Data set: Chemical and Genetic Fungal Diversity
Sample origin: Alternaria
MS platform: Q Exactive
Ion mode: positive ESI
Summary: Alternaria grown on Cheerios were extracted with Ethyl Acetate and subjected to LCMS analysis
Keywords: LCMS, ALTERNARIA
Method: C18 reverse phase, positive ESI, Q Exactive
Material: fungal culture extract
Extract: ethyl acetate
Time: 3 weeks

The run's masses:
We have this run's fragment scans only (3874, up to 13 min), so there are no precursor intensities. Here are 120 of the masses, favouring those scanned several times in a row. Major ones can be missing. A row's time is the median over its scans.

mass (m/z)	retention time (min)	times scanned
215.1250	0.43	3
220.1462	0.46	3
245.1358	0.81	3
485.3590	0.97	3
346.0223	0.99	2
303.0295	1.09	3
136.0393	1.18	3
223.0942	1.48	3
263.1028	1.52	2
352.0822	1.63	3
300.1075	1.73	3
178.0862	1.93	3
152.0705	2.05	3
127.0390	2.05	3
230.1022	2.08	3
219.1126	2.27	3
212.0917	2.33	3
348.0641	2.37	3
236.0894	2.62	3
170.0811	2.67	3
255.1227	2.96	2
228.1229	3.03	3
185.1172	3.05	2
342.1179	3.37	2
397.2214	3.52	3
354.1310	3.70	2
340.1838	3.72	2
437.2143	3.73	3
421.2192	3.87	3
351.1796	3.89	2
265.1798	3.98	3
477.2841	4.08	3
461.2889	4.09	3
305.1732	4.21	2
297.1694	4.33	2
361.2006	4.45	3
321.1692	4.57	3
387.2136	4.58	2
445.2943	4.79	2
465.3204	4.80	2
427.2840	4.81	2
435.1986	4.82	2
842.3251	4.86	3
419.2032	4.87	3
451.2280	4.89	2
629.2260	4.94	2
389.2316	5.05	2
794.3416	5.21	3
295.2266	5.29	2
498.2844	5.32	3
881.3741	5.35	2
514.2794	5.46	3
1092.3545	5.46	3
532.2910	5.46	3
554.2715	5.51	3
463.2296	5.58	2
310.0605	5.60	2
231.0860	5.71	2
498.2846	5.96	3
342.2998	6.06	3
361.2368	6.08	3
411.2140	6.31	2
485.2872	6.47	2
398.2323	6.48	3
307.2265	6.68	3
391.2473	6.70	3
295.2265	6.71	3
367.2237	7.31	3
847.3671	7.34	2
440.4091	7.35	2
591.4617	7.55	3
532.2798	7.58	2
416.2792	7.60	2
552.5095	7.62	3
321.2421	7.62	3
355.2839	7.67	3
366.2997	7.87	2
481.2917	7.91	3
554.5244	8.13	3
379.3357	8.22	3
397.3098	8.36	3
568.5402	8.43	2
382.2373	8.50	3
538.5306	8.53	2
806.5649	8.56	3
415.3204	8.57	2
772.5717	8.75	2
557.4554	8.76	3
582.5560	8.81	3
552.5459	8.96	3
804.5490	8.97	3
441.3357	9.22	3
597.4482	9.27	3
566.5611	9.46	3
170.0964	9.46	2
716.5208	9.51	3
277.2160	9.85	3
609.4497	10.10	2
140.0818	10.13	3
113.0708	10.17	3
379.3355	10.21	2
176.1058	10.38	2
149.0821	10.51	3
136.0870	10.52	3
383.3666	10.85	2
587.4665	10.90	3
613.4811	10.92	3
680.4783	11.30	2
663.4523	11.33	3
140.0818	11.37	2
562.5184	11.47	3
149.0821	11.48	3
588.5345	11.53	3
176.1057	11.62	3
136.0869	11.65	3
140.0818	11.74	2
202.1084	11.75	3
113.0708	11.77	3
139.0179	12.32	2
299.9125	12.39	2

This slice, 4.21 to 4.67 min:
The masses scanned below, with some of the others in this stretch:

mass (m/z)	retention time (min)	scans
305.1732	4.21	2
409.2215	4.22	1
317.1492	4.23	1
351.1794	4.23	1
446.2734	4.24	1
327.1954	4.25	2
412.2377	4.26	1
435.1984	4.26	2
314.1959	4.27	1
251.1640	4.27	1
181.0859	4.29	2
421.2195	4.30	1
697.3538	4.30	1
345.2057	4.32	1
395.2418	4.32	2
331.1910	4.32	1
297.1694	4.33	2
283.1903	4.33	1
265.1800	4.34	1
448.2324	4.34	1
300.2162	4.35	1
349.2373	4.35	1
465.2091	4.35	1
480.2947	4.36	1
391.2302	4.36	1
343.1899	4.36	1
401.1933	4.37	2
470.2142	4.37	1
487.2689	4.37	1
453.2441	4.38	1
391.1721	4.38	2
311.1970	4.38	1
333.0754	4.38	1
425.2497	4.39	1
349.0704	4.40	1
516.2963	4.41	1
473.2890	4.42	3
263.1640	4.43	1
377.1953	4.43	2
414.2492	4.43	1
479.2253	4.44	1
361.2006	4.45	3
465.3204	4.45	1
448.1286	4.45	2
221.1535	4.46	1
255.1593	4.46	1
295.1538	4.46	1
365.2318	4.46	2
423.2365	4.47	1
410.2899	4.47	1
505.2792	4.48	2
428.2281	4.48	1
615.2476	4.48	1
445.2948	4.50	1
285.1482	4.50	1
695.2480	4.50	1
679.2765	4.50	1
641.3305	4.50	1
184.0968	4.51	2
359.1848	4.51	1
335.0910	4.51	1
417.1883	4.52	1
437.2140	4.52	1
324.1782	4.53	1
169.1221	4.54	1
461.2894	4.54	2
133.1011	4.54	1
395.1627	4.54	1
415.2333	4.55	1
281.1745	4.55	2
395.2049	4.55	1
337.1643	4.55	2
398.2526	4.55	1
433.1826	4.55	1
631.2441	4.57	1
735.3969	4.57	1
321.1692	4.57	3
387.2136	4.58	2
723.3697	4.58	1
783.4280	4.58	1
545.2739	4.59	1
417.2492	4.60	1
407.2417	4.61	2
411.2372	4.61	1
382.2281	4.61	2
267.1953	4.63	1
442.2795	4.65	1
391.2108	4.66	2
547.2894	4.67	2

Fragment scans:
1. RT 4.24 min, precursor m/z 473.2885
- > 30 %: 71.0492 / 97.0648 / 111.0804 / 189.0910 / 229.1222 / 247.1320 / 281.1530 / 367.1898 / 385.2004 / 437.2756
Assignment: Small ions: 111.0804 C7H11O+, 97.0648 C6H9O+, 71.0492 C4H7O+. No formula scored well. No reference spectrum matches.

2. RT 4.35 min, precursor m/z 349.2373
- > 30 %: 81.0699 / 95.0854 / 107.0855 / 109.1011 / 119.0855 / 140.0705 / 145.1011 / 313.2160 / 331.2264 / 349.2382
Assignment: Ion C21H33O4+, likely [M+H]+ of C21H32O4; structure open.
Annotated peaks:
m/z 349.2382 C21H33O4+ (precursor)
m/z 331.2264 C21H31O3+ loss of H2O
m/z 313.2160 C21H29O2+ loss of 2 H2O
m/z 145.1011 C11H13+
m/z 119.0855 C9H11+
m/z 109.1011 C8H13+
m/z 107.0855 C8H11+
m/z 95.0854 C7H11+
m/z 81.0699 C6H9+

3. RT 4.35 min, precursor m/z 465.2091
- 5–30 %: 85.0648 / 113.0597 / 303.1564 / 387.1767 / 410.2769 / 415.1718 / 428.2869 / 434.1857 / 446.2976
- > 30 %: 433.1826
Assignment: Precursor loses CH4O to 433.1826, C6H10O5 to 303.1564. Small ions: 113.0597 C6H9O2+, 85.0648 C5H9O+. No formula scored well. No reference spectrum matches.

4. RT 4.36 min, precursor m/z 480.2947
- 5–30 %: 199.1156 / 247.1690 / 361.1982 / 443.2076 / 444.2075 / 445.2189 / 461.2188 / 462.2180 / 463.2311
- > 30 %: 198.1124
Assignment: Best ion formula, uncertain: C26H42NO7+.
Annotated peaks:
m/z 247.1690 C16H23O2+
m/z 198.1124 C10H16NO3+

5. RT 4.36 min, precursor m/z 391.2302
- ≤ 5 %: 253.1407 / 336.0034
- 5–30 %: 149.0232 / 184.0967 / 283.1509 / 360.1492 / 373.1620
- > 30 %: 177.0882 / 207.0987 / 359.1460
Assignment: Best ion formula, uncertain: C15H31N6O6+. Likely class: Organonitrogen compounds.
Annotated peaks:
m/z 207.0987 C8H11N6O+
m/z 184.0967 C9H14NO3+
m/z 177.0882 C7H9N6+
m/z 149.0232 C8H5O3+

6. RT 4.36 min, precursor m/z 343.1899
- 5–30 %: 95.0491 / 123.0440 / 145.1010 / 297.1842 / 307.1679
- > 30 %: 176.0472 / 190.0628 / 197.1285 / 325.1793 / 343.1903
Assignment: Composition C21H27O4+; not identified further.
Annotated peaks:
m/z 343.1903 C21H27O4+ (precursor)
m/z 325.1793 C21H25O3+ loss of H2O
m/z 297.1842 C20H25O2+ loss of CH2O2
m/z 190.0628 C11H10O3+•
m/z 176.0472 C10H8O3+•
m/z 145.1010 C11H13+
m/z 123.0440 C7H7O2+
m/z 95.0491 C6H7O+

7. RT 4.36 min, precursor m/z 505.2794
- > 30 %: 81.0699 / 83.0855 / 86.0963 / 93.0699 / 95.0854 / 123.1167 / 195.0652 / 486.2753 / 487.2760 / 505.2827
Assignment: Small ions: 123.1167 C9H15+, 95.0854 C7H11+, 93.0699 C7H9+, 86.0963 C5H12N+, 83.0855 C6H11+, 81.0699 C6H9+. Often a marker: 86.0963 (leucine or isoleucine immonium); isomers are possible. No formula scored well. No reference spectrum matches.

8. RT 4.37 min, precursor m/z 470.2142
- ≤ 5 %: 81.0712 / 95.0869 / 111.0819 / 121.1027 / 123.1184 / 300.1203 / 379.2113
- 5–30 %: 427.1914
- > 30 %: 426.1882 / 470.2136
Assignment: Ion C24H33NNaO7+, likely [M+Na]+ of C24H33NO7; structure open. A better scan would help confirm this.
Annotated peaks:
m/z 470.2136 C24H33NNaO7+ (precursor)
m/z 426.1882 C22H29NNaO6+ loss of C2H4O
m/z 379.2113 C21H31O6+ loss of C3H2NNaO
m/z 300.1203 C15H19NNaO4+

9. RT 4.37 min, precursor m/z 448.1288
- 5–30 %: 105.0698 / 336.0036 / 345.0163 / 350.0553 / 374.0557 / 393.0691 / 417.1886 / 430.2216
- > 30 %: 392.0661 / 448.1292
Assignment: Likely metal adduct ion.

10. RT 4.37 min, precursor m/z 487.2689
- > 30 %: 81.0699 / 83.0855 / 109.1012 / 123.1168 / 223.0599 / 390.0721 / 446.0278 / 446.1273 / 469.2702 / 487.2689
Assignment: Composition C28H39O7+; not identified further.
Annotated peaks:
m/z 487.2689 C28H39O7+ (precursor)
m/z 223.0599 C11H11O5+
m/z 123.1168 C9H15+
m/z 109.1012 C8H13+
m/z 83.0855 C6H11+
m/z 81.0699 C6H9+

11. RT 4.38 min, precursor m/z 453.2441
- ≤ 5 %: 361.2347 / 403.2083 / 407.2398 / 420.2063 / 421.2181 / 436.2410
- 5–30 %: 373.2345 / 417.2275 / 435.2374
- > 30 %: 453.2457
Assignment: Ion C22H38NaO8+, likely [M+Na]+ of C22H38O8; structure open.

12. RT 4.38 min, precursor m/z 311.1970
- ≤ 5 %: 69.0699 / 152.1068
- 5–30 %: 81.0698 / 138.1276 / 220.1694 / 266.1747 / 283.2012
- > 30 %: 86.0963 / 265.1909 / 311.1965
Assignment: Best ion formula, uncertain: C16H27N2O4+. A better scan would help confirm this.
Annotated peaks:
m/z 311.1965 C16H27N2O4+ (precursor)
m/z 283.2012 C15H27N2O3+ loss of CO
m/z 266.1747 C15H24NO3+ loss of CH3NO
m/z 265.1909 C15H25N2O2+ loss of CH2O2
m/z 220.1694 C14H22NO+ loss of C2H5NO3
m/z 152.1068 C9H14NO+
m/z 138.1276 C9H16N+
m/z 86.0963 C5H12N+
m/z 81.0698 C6H9+
m/z 69.0699 C5H9+

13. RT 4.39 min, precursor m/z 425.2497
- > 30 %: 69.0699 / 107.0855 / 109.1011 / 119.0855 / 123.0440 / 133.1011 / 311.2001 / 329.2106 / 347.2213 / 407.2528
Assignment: Small ions: 123.0440 C7H7O2+, 119.0855 C9H11+, 109.1011 C8H13+, 107.0855 C8H11+, 69.0699 C5H9+. No formula scored well. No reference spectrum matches.

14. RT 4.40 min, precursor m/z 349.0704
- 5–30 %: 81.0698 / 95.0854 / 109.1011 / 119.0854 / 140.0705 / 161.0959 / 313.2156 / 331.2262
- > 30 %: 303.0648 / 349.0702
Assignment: Best ion formula, uncertain: C20H13O6+.

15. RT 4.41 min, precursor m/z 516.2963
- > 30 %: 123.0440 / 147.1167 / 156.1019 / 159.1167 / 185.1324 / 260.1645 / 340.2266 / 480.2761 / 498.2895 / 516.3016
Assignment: Ion C29H42NO7+, likely [M+H]+ of C29H41NO7; structure open.
Annotated peaks:
m/z 340.2266 C22H30NO2+
m/z 260.1645 C16H22NO2+
m/z 185.1324 C14H17+
m/z 159.1167 C12H15+
m/z 156.1019 C8H14NO2+
m/z 147.1167 C11H15+
m/z 123.0440 C7H7O2+

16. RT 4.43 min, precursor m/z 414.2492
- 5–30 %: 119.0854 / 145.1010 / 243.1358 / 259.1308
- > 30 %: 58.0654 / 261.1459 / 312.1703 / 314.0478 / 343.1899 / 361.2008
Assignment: Best ion formula, uncertain: C21H36NO7+. A better scan would help confirm this.
Annotated peaks:
m/z 361.2008 C21H29O5+ loss of 2 H2O + NH3
m/z 343.1899 C21H27O4+
m/z 145.1010 C11H13+
m/z 119.0854 C9H11+

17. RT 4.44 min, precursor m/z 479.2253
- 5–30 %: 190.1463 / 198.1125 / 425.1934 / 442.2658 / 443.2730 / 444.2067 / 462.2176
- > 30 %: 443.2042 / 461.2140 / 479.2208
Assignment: Precursor loses H2O to 461.2140, 2 H2O to 443.2042, 3 H2O to 425.1934. No formula scored well. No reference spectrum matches.

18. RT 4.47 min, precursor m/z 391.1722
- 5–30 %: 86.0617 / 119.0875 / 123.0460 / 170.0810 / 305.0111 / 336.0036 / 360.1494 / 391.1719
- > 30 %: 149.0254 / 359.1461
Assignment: Ion C19H28NaO7+, likely [M+Na]+ of C19H28O7; structure open. A better scan would help confirm this.
Annotated peaks:
m/z 391.1719 C19H28NaO7+ (precursor)
m/z 359.1461 C18H24NaO6+ loss of CH4O

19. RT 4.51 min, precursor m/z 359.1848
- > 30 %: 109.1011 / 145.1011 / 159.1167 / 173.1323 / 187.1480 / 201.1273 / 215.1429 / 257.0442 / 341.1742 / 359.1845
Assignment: Composition C21H27O5+; not identified further.
Annotated peaks:
m/z 359.1845 C21H27O5+ (precursor)
m/z 341.1742 C21H25O4+ loss of H2O
m/z 215.1429 C15H19O+
m/z 201.1273 C14H17O+
m/z 187.1480 C14H19+
m/z 173.1323 C13H17+
m/z 159.1167 C12H15+
m/z 145.1011 C11H13+
m/z 109.1011 C8H13+

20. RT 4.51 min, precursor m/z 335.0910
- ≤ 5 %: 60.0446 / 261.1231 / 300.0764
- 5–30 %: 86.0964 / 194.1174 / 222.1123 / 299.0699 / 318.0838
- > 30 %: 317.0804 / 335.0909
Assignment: Ion C20H15O5+, likely [M+H]+ of C20H14O5; structure open. A better scan would help confirm this.
Annotated peaks:
m/z 335.0909 C20H15O5+ (precursor)
m/z 317.0804 C20H13O4+ loss of H2O
m/z 299.0699 C20H11O3+ loss of 2 H2O
Possible structures for C20H14O5 [M+H]+ (probability):
O=C1C=Cc2c3c4c(c(O)ccc4c4ccc(O)c1c24)C(O)CC3O (in silico), p=0.07
O=C1CC2C(=C3c4c2ccc(O)c4C(=O)CC3O)c2cccc(O)c21 (in silico), p=0.03
other, p=0.90

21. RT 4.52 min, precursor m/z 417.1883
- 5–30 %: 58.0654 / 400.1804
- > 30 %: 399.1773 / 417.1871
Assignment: Best ion formula, uncertain: C21H30NaO7+.
Annotated peaks:
m/z 417.1871 C21H30NaO7+ (precursor)
m/z 399.1773 C21H28NaO6+ loss of H2O

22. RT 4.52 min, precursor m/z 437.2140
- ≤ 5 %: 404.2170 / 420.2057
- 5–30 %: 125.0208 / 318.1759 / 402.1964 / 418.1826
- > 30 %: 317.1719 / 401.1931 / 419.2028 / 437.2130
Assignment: Best ion formula, uncertain: C22H30N4NaO4+. Another ion of the same compound would help confirm this.

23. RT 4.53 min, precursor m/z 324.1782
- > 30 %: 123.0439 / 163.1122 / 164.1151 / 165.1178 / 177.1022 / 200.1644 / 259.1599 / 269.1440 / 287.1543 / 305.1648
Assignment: Best ion formula, uncertain: C15H27NNaO5+. A better scan would help confirm this. Much of the strong signal is not assigned to this ion.

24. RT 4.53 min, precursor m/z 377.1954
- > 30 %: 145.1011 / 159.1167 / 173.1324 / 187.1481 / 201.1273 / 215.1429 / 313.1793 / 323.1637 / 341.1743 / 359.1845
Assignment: Composition C21H29O6+; not identified further.
Annotated peaks:
m/z 359.1845 C21H27O5+ loss of H2O
m/z 341.1743 C21H25O4+ loss of 2 H2O
m/z 323.1637 C21H23O3+ loss of 3 H2O
m/z 313.1793 C20H25O3+ loss of CH2O2 + H2O
m/z 215.1429 C15H19O+
m/z 201.1273 C14H17O+
m/z 187.1481 C14H19+
m/z 173.1324 C13H17+
m/z 159.1167 C12H15+
m/z 145.1011 C11H13+

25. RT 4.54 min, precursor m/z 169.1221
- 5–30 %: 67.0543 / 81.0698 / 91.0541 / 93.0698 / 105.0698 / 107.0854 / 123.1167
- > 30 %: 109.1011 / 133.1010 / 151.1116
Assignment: Composition C10H17O2+; not identified further. Likely class: Lactones.
Annotated peaks:
m/z 151.1116 C10H15O+ loss of H2O
m/z 123.1167 C9H15+ loss of CH2O2
m/z 109.1011 C8H13+ loss of C2H4O2
m/z 107.0854 C8H11+ loss of C2H6O2
m/z 105.0698 C8H9+
m/z 93.0698 C7H9+ loss of C3H8O2
m/z 91.0541 C7H7+
m/z 81.0698 C6H9+ loss of C4H8O2
m/z 67.0543 C5H7+

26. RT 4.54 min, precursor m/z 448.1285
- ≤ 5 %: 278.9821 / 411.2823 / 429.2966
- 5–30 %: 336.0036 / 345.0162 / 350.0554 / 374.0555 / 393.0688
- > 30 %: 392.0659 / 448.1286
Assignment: Likely metal adduct ion.

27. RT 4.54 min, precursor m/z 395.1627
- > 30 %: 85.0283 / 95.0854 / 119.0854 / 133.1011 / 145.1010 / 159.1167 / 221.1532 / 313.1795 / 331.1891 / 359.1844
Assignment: Small ions: 159.1167 C12H15+, 145.1010 C11H13+, 119.0854 C9H11+, 95.0854 C7H11+, 85.0283 C4H5O2+. No formula scored well. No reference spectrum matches.

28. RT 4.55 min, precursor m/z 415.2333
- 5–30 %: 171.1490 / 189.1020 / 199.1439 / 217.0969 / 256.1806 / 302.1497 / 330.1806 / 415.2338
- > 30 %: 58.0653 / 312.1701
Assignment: Level 2: Tentoxin | C22H30N4O4 | [M+H]+ | CC(C)CC1NC(=O)C(C)N(C)C(=O)CNC(=O)C(=Cc2ccccc2)N(C)C1=O Isomers are not excluded.
Annotated peaks:
m/z 415.2338 C22H31N4O4+ (precursor)
m/z 330.1806 C18H24N3O3+ loss of C4H7NO
m/z 312.1701 C18H22N3O2+
m/z 302.1497 C16H20N3O3+
m/z 256.1806 C16H22N3+
m/z 217.0969 C12H13N2O2+
m/z 199.1439 C10H19N2O2+
m/z 189.1020 C11H13N2O+
m/z 171.1490 C9H19N2O+
m/z 58.0653 C3H8N+

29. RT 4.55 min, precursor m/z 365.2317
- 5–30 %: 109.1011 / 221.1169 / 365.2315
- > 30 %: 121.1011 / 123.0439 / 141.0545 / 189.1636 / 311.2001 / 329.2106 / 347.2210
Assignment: Composition C21H33O5+; not identified further.
Annotated peaks:
m/z 365.2315 C21H33O5+ (precursor)
m/z 347.2210 C21H31O4+ loss of H2O
m/z 329.2106 C21H29O3+ loss of 2 H2O
m/z 311.2001 C21H27O2+ loss of 3 H2O
m/z 221.1169 C13H17O3+
m/z 189.1636 C14H21+
m/z 141.0545 C7H9O3+
m/z 123.0439 C7H7O2+
m/z 109.1011 C8H13+

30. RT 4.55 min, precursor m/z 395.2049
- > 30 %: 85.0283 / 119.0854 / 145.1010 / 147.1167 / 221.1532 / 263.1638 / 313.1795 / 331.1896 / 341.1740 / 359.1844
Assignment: Best ion formula, uncertain: C21H31O7+. A better scan would help confirm this.
Annotated peaks:
m/z 359.1844 C21H27O5+ loss of 2 H2O
m/z 341.1740 C21H25O4+ loss of 3 H2O
m/z 331.1896 C20H27O4+ loss of CH2O2 + H2O
m/z 313.1795 C20H25O3+
m/z 263.1638 C16H23O3+
m/z 221.1532 C14H21O2+
m/z 147.1167 C11H15+
m/z 145.1010 C11H13+
m/z 119.0854 C9H11+
m/z 85.0283 C4H5O2+
Possible structures for C21H30O7 [M+H]+ (probability):
Emerone C, Cc1oc(=O)c2c(c1C)OC1(C)C(C2)C(C)C(C)(O)OC1C(O)C(=O)C(C)C, p=0.24
other, p=0.76

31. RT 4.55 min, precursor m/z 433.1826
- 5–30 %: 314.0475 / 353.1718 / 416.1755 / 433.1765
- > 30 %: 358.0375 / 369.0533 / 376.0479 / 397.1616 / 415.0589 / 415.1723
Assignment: Best ion formula, uncertain: C21H30NaO8+.

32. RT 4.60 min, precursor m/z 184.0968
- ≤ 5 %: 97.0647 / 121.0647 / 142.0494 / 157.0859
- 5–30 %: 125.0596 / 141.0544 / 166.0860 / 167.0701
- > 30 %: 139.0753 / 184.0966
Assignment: Ion C9H14NO3+, likely [M+H]+ of C9H13NO3; structure open.
Annotated peaks:
m/z 184.0966 C9H14NO3+ (precursor)
m/z 167.0701 C9H11O3+ loss of NH3
m/z 166.0860 C9H12NO2+ loss of H2O
m/z 157.0859 C8H13O3+ loss of HCN
m/z 142.0494 C6H8NO3+ loss of C3H6
m/z 141.0544 C7H9O3+ loss of C2H5N
m/z 139.0753 C8H11O2+ loss of CH3NO
m/z 125.0596 C7H9O2+ loss of C2H5NO
m/z 121.0647 C8H9O+ loss of CH5NO2
m/z 97.0647 C6H9O+ loss of C3H5NO2
Possible structures for C9H13NO3 [M+H]+ (probability):
3-Aipta, CC(=O)C1=C(O)C(C(C)C)NC1=O, p=0.15
other, p=0.85

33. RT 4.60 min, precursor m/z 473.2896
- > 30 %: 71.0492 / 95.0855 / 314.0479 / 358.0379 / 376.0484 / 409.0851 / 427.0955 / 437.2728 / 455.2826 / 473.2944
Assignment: Small ions: 95.0855 C7H11+, 71.0492 C4H7O+. No formula scored well. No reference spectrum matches.

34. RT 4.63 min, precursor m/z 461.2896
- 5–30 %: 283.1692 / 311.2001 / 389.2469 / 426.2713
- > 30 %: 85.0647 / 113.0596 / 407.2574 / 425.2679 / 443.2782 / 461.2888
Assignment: Composition C27H41O6+; not identified further.
Annotated peaks:
m/z 461.2888 C27H41O6+ (precursor)
m/z 443.2782 C27H39O5+ loss of H2O
m/z 425.2679 C27H37O4+ loss of 2 H2O
m/z 407.2574 C27H35O3+ loss of 3 H2O
m/z 389.2469 C27H33O2+
m/z 311.2001 C21H27O2+
m/z 283.1692 C19H23O2+
m/z 113.0596 C6H9O2+
m/z 85.0647 C5H9O+

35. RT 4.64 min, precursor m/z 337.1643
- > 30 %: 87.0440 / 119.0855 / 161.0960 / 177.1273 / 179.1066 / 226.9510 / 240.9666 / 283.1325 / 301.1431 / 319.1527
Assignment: Ion C18H25O6+, likely [M+H]+ of C18H24O6; structure open.
Annotated peaks:
m/z 301.1431 C18H21O4+ loss of 2 H2O
m/z 283.1325 C18H19O3+ loss of 3 H2O
m/z 179.1066 C11H15O2+
m/z 177.1273 C12H17O+
m/z 161.0960 C11H13O+
m/z 119.0855 C9H11+
m/z 87.0440 C4H7O2+
Possible structures for C18H24O6 [M+H]+ (probability):
Dihydrotetrodecamycin, CC1OC(=O)C2=C1OC1C(O)C3(O)CCCCC3C(C)(C2=O)C1C, p=0.05
CC(CCC(=O)O)C1=CCC2(C)OC3=C(CC12)C(=O)C(O)CC3O (in silico), p=0.03
other, p=0.92

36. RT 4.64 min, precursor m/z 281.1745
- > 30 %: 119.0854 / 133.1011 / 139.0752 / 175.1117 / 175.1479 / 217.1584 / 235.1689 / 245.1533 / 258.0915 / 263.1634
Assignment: Ion C16H25O4+, likely [M+H]+ of C16H24O4; structure open.
Annotated peaks:
m/z 263.1634 C16H23O3+ loss of H2O
m/z 245.1533 C16H21O2+ loss of 2 H2O
m/z 235.1689 C15H23O2+ loss of CH2O2
m/z 217.1584 C15H21O+ loss of CH2O2 + H2O
m/z 175.1479 C13H19+
m/z 175.1117 C12H15O+
m/z 139.0752 C8H11O2+
m/z 119.0854 C9H11+
Possible structures for C16H24O4 [M+H]+ (probability):
CC1CCCC=CC2CC(O)CC2C(O)C=CC(=O)O1, p=0.24
CC12CCC3C(C)(C(=O)O)CCCC3(C)C1CC(=O)O2, p=0.03
other, p=0.73

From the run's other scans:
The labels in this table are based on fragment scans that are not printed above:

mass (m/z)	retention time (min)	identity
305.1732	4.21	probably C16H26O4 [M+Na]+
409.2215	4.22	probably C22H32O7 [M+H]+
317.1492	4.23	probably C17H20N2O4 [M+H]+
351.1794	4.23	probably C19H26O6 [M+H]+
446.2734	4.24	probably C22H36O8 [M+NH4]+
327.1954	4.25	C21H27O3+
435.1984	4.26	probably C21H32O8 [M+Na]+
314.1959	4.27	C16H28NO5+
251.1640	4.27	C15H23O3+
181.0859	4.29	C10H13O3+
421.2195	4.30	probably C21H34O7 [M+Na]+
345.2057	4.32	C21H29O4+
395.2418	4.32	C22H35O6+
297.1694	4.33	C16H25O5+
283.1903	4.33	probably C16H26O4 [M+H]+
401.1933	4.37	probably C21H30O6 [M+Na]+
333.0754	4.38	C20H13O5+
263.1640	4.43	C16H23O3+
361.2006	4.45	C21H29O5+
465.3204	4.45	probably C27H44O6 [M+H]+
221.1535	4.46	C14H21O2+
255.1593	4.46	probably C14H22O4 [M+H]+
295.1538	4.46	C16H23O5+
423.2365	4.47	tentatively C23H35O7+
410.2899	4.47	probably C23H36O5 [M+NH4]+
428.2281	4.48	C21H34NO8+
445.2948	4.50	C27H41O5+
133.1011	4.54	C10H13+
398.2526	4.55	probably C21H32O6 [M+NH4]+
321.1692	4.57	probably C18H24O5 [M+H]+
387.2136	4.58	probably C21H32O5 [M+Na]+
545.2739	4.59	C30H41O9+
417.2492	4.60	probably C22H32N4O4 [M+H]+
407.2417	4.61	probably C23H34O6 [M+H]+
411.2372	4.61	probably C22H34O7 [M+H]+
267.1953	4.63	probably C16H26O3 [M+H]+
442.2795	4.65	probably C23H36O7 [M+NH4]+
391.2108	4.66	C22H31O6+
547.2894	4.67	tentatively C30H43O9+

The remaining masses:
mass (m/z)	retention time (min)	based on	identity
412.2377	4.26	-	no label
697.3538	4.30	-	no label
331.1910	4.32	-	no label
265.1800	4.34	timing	probably [M+H-H2O]+ of the molecule that gives 283.1903 (C16H26O4)
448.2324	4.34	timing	probably [M+H]+ of the molecule that gives 470.2142 (C24H33NO7)
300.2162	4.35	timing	probably [M+NH4]+ of the molecule that gives 283.1903 (C16H26O4)
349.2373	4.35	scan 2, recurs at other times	probably C21H32O4 [M+H]+ (perhaps background, or a peak's tail)
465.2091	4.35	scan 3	no label
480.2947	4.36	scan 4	tentatively C26H42NO7+
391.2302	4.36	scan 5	tentatively C15H31N6O6+
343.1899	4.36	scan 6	C21H27O4+
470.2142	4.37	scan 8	probably C24H33NO7 [M+Na]+
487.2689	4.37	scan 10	C28H39O7+
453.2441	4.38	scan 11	probably C22H38O8 [M+Na]+
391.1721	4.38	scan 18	probably C19H28O7 [M+Na]+
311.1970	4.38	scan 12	tentatively C16H27N2O4+
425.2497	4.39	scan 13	no label
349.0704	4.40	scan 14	tentatively C20H13O6+
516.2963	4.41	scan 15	probably C29H41NO7 [M+H]+
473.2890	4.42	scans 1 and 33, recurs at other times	no label (perhaps background, or a peak's tail)
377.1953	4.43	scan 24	C21H29O6+
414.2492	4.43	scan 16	tentatively C21H36NO7+
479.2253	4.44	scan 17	no label
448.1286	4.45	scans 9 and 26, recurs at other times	probably a metal adduct ion (perhaps background, or a peak's tail)
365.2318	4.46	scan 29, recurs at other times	C21H33O5+ (perhaps background, or a peak's tail)
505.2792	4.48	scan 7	no label
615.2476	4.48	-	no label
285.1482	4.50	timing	probably [M+H-2H2O]+ of the molecule that gives 321.1692 (C18H24O5)
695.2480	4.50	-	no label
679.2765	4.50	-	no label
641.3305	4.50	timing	probably [2M+H]+ of the molecule that gives 321.1692 (C18H24O5)
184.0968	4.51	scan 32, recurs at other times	probably C9H13NO3 [M+H]+ (perhaps background, or a peak's tail)
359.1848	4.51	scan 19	C21H27O5+
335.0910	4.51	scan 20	probably C20H14O5 [M+H]+
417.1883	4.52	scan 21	tentatively C21H30NaO7+
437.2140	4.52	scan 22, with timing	probably [M+Na]+ of the molecule that gives 415.2333 (putatively Tentoxin or an isomer)
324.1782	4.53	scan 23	tentatively C15H27NNaO5+ (the spectrum may be mixed)
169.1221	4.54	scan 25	C10H17O2+
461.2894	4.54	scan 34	C27H41O6+
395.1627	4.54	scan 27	no label
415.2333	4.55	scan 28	putatively Tentoxin or an isomer, C22H30N4O4 [M+H]+
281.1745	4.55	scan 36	probably C16H24O4 [M+H]+
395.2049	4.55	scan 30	tentatively C21H31O7+
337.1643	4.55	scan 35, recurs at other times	probably C18H24O6 [M+H]+ (perhaps background, or a peak's tail)
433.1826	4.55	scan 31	tentatively C21H30NaO8+
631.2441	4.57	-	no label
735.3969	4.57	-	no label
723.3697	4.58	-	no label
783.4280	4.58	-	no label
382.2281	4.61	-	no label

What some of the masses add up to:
- At 4.33 min, 3 masses probably come from one molecule, C16H26O4: 283.1903 [M+H]+, 300.2162 [M+NH4]+ and 265.1800 [M+H-H2O]+.
- At 4.37 min, 2 masses probably come from one molecule, C24H33NO7: 470.2142 [M+Na]+ and 448.2324 [M+H]+.
- At 4.55 min, 2 masses probably come from one molecule, putatively Tentoxin or an isomer (C22H30N4O4): 415.2333 [M+H]+ and 437.2140 [M+Na]+.
- At 4.57 min, 3 masses probably come from one molecule, C18H24O5: 321.1692 [M+H]+, 285.1482 [M+H-2H2O]+ and 641.3305 [2M+H]+.